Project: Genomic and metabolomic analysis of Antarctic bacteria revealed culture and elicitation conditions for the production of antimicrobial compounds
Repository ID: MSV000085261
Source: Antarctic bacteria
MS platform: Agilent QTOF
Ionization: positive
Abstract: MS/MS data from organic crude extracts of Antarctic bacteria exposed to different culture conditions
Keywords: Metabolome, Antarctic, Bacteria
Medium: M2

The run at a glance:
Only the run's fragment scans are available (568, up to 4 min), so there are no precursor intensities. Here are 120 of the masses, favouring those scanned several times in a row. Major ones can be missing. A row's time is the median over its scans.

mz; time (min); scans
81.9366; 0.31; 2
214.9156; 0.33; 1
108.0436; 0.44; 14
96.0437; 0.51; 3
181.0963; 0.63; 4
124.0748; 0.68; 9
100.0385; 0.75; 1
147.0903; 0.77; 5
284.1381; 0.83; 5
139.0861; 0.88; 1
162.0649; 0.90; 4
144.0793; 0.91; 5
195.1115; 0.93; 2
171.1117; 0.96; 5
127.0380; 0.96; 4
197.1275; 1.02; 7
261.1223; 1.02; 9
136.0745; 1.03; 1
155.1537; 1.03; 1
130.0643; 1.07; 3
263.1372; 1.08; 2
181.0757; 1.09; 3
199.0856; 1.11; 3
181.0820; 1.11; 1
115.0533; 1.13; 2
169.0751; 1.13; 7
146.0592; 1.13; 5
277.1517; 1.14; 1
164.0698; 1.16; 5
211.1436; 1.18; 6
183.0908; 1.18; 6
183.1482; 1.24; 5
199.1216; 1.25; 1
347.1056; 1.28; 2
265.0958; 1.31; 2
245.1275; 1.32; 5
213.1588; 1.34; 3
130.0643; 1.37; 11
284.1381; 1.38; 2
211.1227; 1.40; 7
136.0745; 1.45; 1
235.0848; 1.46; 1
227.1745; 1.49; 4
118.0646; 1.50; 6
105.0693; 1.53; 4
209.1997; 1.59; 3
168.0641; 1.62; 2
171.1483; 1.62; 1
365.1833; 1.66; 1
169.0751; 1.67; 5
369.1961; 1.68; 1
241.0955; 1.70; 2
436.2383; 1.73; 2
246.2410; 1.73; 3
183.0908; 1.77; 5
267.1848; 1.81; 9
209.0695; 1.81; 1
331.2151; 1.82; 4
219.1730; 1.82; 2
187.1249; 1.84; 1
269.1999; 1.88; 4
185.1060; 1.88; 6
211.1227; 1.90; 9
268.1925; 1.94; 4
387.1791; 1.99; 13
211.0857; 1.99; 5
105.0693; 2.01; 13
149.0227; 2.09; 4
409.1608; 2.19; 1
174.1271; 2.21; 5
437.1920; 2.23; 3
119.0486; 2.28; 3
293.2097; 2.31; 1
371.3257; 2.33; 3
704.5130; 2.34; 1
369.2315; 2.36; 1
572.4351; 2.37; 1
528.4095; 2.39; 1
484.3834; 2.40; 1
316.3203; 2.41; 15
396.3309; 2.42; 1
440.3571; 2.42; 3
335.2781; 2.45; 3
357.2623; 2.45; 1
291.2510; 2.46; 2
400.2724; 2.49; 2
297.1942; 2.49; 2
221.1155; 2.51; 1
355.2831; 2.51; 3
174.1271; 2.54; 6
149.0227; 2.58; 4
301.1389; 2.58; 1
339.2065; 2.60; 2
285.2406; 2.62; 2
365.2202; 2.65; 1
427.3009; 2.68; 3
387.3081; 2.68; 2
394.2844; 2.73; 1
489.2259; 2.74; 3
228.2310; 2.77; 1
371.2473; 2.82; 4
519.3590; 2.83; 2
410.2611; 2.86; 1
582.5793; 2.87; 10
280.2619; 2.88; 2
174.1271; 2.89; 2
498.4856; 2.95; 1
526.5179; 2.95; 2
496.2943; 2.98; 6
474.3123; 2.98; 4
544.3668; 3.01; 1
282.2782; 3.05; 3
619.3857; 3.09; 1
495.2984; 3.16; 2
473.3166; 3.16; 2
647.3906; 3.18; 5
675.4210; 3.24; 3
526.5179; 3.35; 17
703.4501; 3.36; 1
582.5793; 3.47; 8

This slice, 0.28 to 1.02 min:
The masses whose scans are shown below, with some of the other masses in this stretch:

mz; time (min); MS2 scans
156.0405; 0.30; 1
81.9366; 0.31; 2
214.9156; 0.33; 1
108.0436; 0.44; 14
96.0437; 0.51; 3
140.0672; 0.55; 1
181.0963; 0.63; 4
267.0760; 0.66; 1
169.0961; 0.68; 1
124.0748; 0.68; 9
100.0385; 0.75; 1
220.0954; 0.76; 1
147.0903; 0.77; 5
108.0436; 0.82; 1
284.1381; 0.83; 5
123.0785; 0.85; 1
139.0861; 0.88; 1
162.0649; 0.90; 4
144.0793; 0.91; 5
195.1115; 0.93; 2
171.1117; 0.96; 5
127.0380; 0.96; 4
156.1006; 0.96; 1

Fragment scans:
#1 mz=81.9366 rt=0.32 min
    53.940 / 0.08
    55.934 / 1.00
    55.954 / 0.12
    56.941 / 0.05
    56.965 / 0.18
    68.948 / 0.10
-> Likely inorganic or metal-containing ion.

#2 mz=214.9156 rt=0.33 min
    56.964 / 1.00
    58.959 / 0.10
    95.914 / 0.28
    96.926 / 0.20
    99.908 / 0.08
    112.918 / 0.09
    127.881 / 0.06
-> Likely inorganic or metal-containing ion.

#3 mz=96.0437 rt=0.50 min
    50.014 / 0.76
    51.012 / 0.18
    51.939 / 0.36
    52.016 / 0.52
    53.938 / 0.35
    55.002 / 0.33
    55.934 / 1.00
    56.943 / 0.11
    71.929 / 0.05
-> The ion is C5H6NO+. This scan alone may not settle the call. Some main peaks are unassigned, so the spectrum may be mixed.

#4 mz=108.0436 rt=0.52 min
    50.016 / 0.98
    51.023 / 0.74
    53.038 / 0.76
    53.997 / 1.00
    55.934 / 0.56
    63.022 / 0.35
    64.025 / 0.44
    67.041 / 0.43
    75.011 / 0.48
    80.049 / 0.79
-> C6H6NO+; most likely C6H5NO as [M+H]+. No structure assigned.
Peaks: m/z 51.023 C4H3+ loss of C2H3NO; m/z 53.038 C4H5+ loss of C2HNO; m/z 53.997 C2NO+ loss of C4H6; m/z 63.022 C5H3+ loss of CH3NO; m/z 80.049 C5H6N+ loss of CO

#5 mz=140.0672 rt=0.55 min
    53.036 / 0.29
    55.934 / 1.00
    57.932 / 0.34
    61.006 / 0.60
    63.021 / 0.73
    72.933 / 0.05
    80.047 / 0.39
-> C5H11NNaO2+; most likely C5H11NO2 as [M+Na]+. No structure assigned. Another ion of the same compound would help confirm this.
Peaks: m/z 80.047 C3H7NNa+ loss of C2H4O2

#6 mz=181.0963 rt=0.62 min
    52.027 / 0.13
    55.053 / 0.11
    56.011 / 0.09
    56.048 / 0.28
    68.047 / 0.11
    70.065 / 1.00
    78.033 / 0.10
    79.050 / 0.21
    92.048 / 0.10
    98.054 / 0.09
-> Best ion formula, uncertain: C9H13N2O2+.
Peaks: m/z 55.053 C4H7+; m/z 56.011 C2H2NO+; m/z 56.048 C3H6N+; m/z 70.065 C4H8N+; m/z 78.033 C5H4N+; m/z 92.048 C6H6N+ loss of C3H7NO2

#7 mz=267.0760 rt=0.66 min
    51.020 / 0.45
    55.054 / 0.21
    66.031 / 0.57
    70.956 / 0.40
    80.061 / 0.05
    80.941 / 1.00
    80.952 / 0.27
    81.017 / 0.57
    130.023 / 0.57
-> Best ion formula, uncertain: C15H11N2O3+. This scan alone may not settle the call. Some main peaks are unassigned, so the spectrum may be mixed.

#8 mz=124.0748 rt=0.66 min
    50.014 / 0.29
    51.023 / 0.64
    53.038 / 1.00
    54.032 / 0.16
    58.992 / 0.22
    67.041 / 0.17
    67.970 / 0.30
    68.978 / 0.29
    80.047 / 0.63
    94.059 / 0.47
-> The ion is C7H10NO+. This scan alone may not settle the call. Some main peaks are unassigned, so the spectrum may be mixed.

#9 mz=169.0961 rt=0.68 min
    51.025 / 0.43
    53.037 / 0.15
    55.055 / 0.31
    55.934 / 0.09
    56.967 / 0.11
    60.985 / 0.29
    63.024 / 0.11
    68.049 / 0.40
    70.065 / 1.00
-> C8H13N2O2+; most likely C8H12N2O2 as [M+H]+. No structure assigned.
Peaks: m/z 53.037 C4H5+; m/z 55.055 C4H7+; m/z 63.024 C5H3+; m/z 68.049 C4H6N+; m/z 70.065 C4H8N+ loss of C4H5NO2
Possible structures for C8H12N2O2 [M+H]+ (probability): 27% Cyclo(-Ala-Pro), CC1N=C(O)C2CCCN2C1=O; 7% CN1CC(=O)N2CCCC2C1=O; 66% other

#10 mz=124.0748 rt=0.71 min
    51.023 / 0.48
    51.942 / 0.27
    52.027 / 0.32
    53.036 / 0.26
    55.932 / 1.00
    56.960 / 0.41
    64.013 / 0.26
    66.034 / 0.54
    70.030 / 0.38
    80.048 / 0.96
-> C7H10NO+; most likely C7H9NO as [M+H]+. No structure assigned.
Peaks: m/z 51.023 C4H3+ loss of C3H7NO; m/z 66.034 C4H4N+ loss of C3H6O; m/z 70.030 C3H4NO+ loss of C4H6; m/z 80.048 C5H6N+ loss of C2H4O

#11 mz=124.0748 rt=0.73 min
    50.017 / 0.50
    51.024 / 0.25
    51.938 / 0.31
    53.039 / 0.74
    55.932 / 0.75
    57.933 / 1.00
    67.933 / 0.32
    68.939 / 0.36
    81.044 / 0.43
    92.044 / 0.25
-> The ion is C7H10NO+. This scan alone may not settle the call. Some main peaks are unassigned, so the spectrum may be mixed.

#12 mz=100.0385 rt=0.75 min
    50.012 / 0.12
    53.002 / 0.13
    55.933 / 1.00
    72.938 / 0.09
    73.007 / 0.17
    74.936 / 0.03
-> The ion is C4H6NO2+. This scan alone may not settle the call. Some main peaks are unassigned, so the spectrum may be mixed.

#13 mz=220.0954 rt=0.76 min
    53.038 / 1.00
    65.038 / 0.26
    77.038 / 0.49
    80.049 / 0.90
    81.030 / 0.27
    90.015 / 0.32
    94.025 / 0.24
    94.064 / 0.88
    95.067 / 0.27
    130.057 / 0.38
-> Best ion formula, uncertain: C12H14NO3+. This scan alone may not settle the call.
Peaks: m/z 53.038 C4H5+; m/z 65.038 C5H5+; m/z 77.038 C6H5+; m/z 80.049 C5H6N+; m/z 94.064 C6H8N+

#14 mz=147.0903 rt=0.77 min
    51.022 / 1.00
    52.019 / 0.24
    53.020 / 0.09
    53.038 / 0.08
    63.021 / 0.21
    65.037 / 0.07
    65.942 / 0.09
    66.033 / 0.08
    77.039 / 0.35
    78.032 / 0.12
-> [M+H]+ of C9H10N2; best candidate, uncertain: Dimethylbenzimidazole, Cc1cc2nc[nH]c2cc1C.
Peaks: m/z 51.022 C4H3+ loss of C5H8N2; m/z 52.019 C3H2N+ loss of C6H9N; m/z 53.038 C4H5+ loss of C5H6N2; m/z 63.021 C5H3+ loss of C4H8N2; m/z 65.037 C5H5+ loss of C4H6N2; m/z 66.033 C4H4N+ loss of C5H7N; m/z 77.039 C6H5+ loss of C3H6N2
Possible structures for C9H10N2 [M+H]+ (probability): 50% Dimethylbenzimidazole, Cc1cc2nc[nH]c2cc1C; 6% 1,3-Dimethylpyrrolo[1,2-a]pyrazine, Cc1cn2cccc2c(C)n1; 5% 3,4-Dimethylpyrrolo[1,2-a]pyrazine, Cc1ncc2cccn2c1C; 39% other

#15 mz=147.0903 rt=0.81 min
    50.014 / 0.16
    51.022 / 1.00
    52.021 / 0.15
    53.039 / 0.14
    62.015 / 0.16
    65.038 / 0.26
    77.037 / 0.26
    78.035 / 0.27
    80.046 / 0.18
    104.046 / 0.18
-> [M+H]+ of C9H10N2; best candidate, uncertain: Dimethylbenzimidazole, Cc1cc2nc[nH]c2cc1C.
Peaks: m/z 51.022 C4H3+ loss of C5H8N2; m/z 53.039 C4H5+ loss of C5H6N2; m/z 65.038 C5H5+ loss of C4H6N2; m/z 77.037 C6H5+ loss of C3H6N2; m/z 78.035 C5H4N+ loss of C4H7N
Possible structures for C9H10N2 [M+H]+ (probability): 51% Dimethylbenzimidazole, Cc1cc2nc[nH]c2cc1C; 6% 1,3-Dimethylpyrrolo[1,2-a]pyrazine, Cc1cn2cccc2c(C)n1; 5% 3,4-Dimethylpyrrolo[1,2-a]pyrazine, Cc1ncc2cccn2c1C; 38% other

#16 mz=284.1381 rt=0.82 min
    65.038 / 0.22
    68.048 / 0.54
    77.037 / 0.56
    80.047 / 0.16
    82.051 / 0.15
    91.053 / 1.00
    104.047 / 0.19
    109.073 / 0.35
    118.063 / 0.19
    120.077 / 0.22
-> C16H18N3O2+; most likely C16H17N3O2 as [M+H]+. No structure assigned.
Peaks: m/z 65.038 C5H5+; m/z 68.048 C4H6N+; m/z 77.037 C6H5+; m/z 91.053 C7H7+; m/z 120.077 C3H10N3O2+

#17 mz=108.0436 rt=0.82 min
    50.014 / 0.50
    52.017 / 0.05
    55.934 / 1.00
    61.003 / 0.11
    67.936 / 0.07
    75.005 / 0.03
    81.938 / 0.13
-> Best ion formula, uncertain: C6H6NO+. This scan alone may not settle the call. Some main peaks are unassigned, so the spectrum may be mixed.

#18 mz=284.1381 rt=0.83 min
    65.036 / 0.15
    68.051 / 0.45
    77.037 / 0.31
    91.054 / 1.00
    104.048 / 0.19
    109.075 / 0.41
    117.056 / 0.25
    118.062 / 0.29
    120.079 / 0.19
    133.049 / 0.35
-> C16H18N3O2+; most likely C16H17N3O2 as [M+H]+. No structure assigned.
Peaks: m/z 68.051 C4H6N+; m/z 77.037 C6H5+; m/z 91.054 C7H7+; m/z 104.048 C7H6N+; m/z 109.075 C6H9N2+; m/z 120.079 C8H10N+

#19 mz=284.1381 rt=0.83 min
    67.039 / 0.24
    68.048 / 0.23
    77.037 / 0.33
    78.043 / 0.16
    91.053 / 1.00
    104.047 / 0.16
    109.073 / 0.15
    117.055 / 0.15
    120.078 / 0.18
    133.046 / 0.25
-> C16H18N3O2+; most likely C16H17N3O2 as [M+H]+. No structure assigned.
Peaks: m/z 68.048 C4H6N+; m/z 77.037 C6H5+; m/z 91.053 C7H7+

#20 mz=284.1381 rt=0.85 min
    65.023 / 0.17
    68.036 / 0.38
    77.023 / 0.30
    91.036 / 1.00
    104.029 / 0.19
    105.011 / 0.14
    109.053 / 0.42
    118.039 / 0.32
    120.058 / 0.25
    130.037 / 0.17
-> C16H18N3O2+; most likely C16H17N3O2 as [M+H]+. No structure assigned. This scan alone may not settle the call.
Peaks: m/z 118.039 C6H4N3+

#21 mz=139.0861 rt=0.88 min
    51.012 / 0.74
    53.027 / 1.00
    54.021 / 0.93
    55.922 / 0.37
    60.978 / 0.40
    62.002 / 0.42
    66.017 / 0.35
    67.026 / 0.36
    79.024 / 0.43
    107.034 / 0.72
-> C7H11N2O+; most likely C7H10N2O as [M+H]+. No structure assigned. Some main peaks are unassigned, so the spectrum may be mixed.

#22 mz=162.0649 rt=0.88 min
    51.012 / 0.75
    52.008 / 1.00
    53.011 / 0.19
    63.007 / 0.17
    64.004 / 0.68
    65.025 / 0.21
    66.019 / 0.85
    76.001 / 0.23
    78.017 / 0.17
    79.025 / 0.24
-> The ion is C8H8N3O+. This scan alone may not settle the call. Some main peaks are unassigned, so the spectrum may be mixed.

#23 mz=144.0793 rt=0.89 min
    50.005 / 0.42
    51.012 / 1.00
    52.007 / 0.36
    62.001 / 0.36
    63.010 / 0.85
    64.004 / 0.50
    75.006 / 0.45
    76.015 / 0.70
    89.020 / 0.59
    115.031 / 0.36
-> Best ion formula, uncertain: C10H10N+. This scan alone may not settle the call. Some main peaks are unassigned, so the spectrum may be mixed.

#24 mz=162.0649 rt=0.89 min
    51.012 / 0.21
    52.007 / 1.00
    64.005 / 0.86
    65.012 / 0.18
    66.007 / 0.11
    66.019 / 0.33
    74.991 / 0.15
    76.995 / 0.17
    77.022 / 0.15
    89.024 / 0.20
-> The ion is C8H8N3O+. This scan alone may not settle the call. Some main peaks are unassigned, so the spectrum may be mixed.

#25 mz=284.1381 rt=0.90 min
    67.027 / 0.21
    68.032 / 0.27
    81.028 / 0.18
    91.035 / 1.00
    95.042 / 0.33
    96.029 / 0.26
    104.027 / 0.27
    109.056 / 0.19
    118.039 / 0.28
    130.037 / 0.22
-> Best ion formula, uncertain: C16H18N3O2+. This scan alone may not settle the call. Some main peaks are unassigned, so the spectrum may be mixed.

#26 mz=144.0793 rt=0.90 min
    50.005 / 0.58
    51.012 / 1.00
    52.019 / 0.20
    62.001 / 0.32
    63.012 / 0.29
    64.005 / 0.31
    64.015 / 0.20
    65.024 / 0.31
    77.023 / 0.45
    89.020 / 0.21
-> Best ion formula, uncertain: C10H10N+. This scan alone may not settle the call. Some main peaks are unassigned, so the spectrum may be mixed.

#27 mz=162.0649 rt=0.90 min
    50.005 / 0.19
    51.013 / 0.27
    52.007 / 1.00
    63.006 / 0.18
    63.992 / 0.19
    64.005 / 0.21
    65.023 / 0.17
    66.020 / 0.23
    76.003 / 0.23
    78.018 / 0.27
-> The ion is C8H8N3O+. This scan alone may not settle the call. Some main peaks are unassigned, so the spectrum may be mixed.

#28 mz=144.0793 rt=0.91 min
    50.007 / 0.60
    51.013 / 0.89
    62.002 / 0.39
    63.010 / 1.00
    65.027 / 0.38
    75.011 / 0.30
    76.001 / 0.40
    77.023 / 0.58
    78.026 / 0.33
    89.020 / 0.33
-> The ion is C10H10N+. This scan alone may not settle the call. Some main peaks are unassigned, so the spectrum may be mixed.

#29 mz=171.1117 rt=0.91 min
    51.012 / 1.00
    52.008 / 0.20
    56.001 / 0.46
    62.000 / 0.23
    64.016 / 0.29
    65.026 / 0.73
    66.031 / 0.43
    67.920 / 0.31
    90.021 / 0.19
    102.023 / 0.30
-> Best ion formula, uncertain: C8H15N2O2+. This scan alone may not settle the call. Some main peaks are unassigned, so the spectrum may be mixed.

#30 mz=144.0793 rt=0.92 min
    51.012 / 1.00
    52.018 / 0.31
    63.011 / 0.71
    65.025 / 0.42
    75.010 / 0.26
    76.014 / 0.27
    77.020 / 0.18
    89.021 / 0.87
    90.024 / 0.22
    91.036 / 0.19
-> Best ion formula, uncertain: C10H10N+. This scan alone may not settle the call. Some main peaks are unassigned, so the spectrum may be mixed.

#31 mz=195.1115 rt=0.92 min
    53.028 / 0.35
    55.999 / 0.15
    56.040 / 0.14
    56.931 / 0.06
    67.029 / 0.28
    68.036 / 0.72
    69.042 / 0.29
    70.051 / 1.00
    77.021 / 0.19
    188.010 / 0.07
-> Best ion formula, uncertain: C10H15N2O2+.
Peaks: m/z 67.029 C3H3N2+

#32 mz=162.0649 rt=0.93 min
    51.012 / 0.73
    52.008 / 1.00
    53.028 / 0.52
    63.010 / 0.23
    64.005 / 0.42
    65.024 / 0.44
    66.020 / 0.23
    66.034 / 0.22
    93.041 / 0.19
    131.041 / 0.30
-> Best ion formula, uncertain: C8H8N3O+. This scan alone may not settle the call. Some main peaks are unassigned, so the spectrum may be mixed.

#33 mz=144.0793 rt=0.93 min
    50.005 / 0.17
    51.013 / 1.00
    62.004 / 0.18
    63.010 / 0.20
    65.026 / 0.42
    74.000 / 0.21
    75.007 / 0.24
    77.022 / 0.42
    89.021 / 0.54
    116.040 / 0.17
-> Best ion formula, uncertain: C10H10N+. This scan alone may not settle the call. Some main peaks are unassigned, so the spectrum may be mixed.

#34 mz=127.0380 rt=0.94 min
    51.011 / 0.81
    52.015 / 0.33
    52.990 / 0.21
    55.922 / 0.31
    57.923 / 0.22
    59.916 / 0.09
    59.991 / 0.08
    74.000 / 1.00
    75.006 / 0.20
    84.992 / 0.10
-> Best ion formula, uncertain: C6H7O3+. This scan alone may not settle the call. Some main peaks are unassigned, so the spectrum may be mixed.

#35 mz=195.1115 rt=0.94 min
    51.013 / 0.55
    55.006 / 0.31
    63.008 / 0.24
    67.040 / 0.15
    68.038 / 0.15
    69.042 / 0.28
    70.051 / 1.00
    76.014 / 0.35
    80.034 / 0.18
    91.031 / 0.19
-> Best ion formula, uncertain: C10H15N2O2+. This scan alone may not settle the call. Some main peaks are unassigned, so the spectrum may be mixed.

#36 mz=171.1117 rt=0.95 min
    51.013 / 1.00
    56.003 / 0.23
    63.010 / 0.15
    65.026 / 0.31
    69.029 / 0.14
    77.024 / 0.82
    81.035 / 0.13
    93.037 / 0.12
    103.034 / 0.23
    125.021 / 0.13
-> Best ion formula, uncertain: C8H15N2O2+. This scan alone may not settle the call. Some main peaks are unassigned, so the spectrum may be mixed.

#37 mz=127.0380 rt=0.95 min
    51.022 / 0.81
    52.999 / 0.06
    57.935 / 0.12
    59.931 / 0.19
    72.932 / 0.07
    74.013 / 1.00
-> The ion is C6H7O3+. This scan alone may not settle the call. Some main peaks are unassigned, so the spectrum may be mixed.

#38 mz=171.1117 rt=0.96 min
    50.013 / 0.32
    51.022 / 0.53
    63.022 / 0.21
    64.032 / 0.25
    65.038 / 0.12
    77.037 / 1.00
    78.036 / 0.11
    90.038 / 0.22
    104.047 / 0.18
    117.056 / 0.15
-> C8H15N2O2+; most likely C8H14N2O2 as [M+H]+. No structure assigned. This scan alone may not settle the call.
Peaks: m/z 51.022 C4H3+; m/z 63.022 C5H3+; m/z 77.037 C6H5+

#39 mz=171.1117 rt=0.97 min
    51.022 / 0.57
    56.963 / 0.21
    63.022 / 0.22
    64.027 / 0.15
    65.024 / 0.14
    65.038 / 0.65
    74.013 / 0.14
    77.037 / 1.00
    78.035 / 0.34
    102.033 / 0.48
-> C8H15N2O2+; most likely C8H14N2O2 as [M+H]+. No structure assigned.
Peaks: m/z 51.022 C4H3+; m/z 63.022 C5H3+; m/z 65.038 C5H5+; m/z 77.037 C6H5+; m/z 78.035 C5H4N+

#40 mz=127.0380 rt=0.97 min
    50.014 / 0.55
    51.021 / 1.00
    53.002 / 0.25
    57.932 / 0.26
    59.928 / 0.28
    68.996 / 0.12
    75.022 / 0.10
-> Best ion formula, uncertain: C6H7O3+. Some main peaks are unassigned, so the spectrum may be mixed.

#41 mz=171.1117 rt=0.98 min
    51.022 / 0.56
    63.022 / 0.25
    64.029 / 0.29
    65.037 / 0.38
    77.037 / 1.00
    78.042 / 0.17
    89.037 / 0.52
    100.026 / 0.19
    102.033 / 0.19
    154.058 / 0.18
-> Best ion formula, uncertain: C8H15N2O2+.
Peaks: m/z 51.022 C4H3+; m/z 63.022 C5H3+; m/z 65.037 C5H5+; m/z 77.037 C6H5+; m/z 89.037 C7H5+

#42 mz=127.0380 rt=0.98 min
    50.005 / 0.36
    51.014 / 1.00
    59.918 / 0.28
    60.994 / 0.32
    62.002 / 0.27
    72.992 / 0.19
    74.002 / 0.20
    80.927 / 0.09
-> Best ion formula, uncertain: C6H7O3+. Some main peaks are unassigned, so the spectrum may be mixed.

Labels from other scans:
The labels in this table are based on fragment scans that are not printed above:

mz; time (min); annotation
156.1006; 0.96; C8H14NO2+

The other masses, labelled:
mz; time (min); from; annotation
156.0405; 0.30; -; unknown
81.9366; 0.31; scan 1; probably an inorganic or metal-containing ion
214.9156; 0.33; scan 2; probably an inorganic or metal-containing ion
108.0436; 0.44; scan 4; probably C6H5NO [M+H]+
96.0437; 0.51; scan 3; probably C5H6NO+ (the spectrum may be mixed)
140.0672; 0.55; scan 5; probably C5H11NO2 [M+Na]+
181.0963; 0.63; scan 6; tentatively C9H13N2O2+
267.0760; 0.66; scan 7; tentatively C15H11N2O3+ (the spectrum may be mixed)
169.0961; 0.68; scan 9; probably C8H12N2O2 [M+H]+
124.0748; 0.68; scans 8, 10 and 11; probably C7H9NO [M+H]+
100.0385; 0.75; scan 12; probably C4H6NO2+ (the spectrum may be mixed)
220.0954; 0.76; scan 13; tentatively C12H14NO3+
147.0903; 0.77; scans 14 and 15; tentatively Dimethylbenzimidazole, C9H10N2 [M+H]+
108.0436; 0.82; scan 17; tentatively C6H6NO+ (the spectrum may be mixed)
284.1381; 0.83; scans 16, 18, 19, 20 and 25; probably C16H17N3O2 [M+H]+
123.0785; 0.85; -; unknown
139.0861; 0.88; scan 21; probably C7H10N2O [M+H]+ (the spectrum may be mixed)
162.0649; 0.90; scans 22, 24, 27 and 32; probably C8H8N3O+ (the spectrum may be mixed)
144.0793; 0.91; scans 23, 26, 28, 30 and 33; tentatively C10H10N+ (the spectrum may be mixed)
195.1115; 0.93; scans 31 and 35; tentatively C10H15N2O2+
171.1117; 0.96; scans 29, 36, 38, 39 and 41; probably C8H14N2O2 [M+H]+
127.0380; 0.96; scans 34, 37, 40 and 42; tentatively C6H7O3+ (the spectrum may be mixed)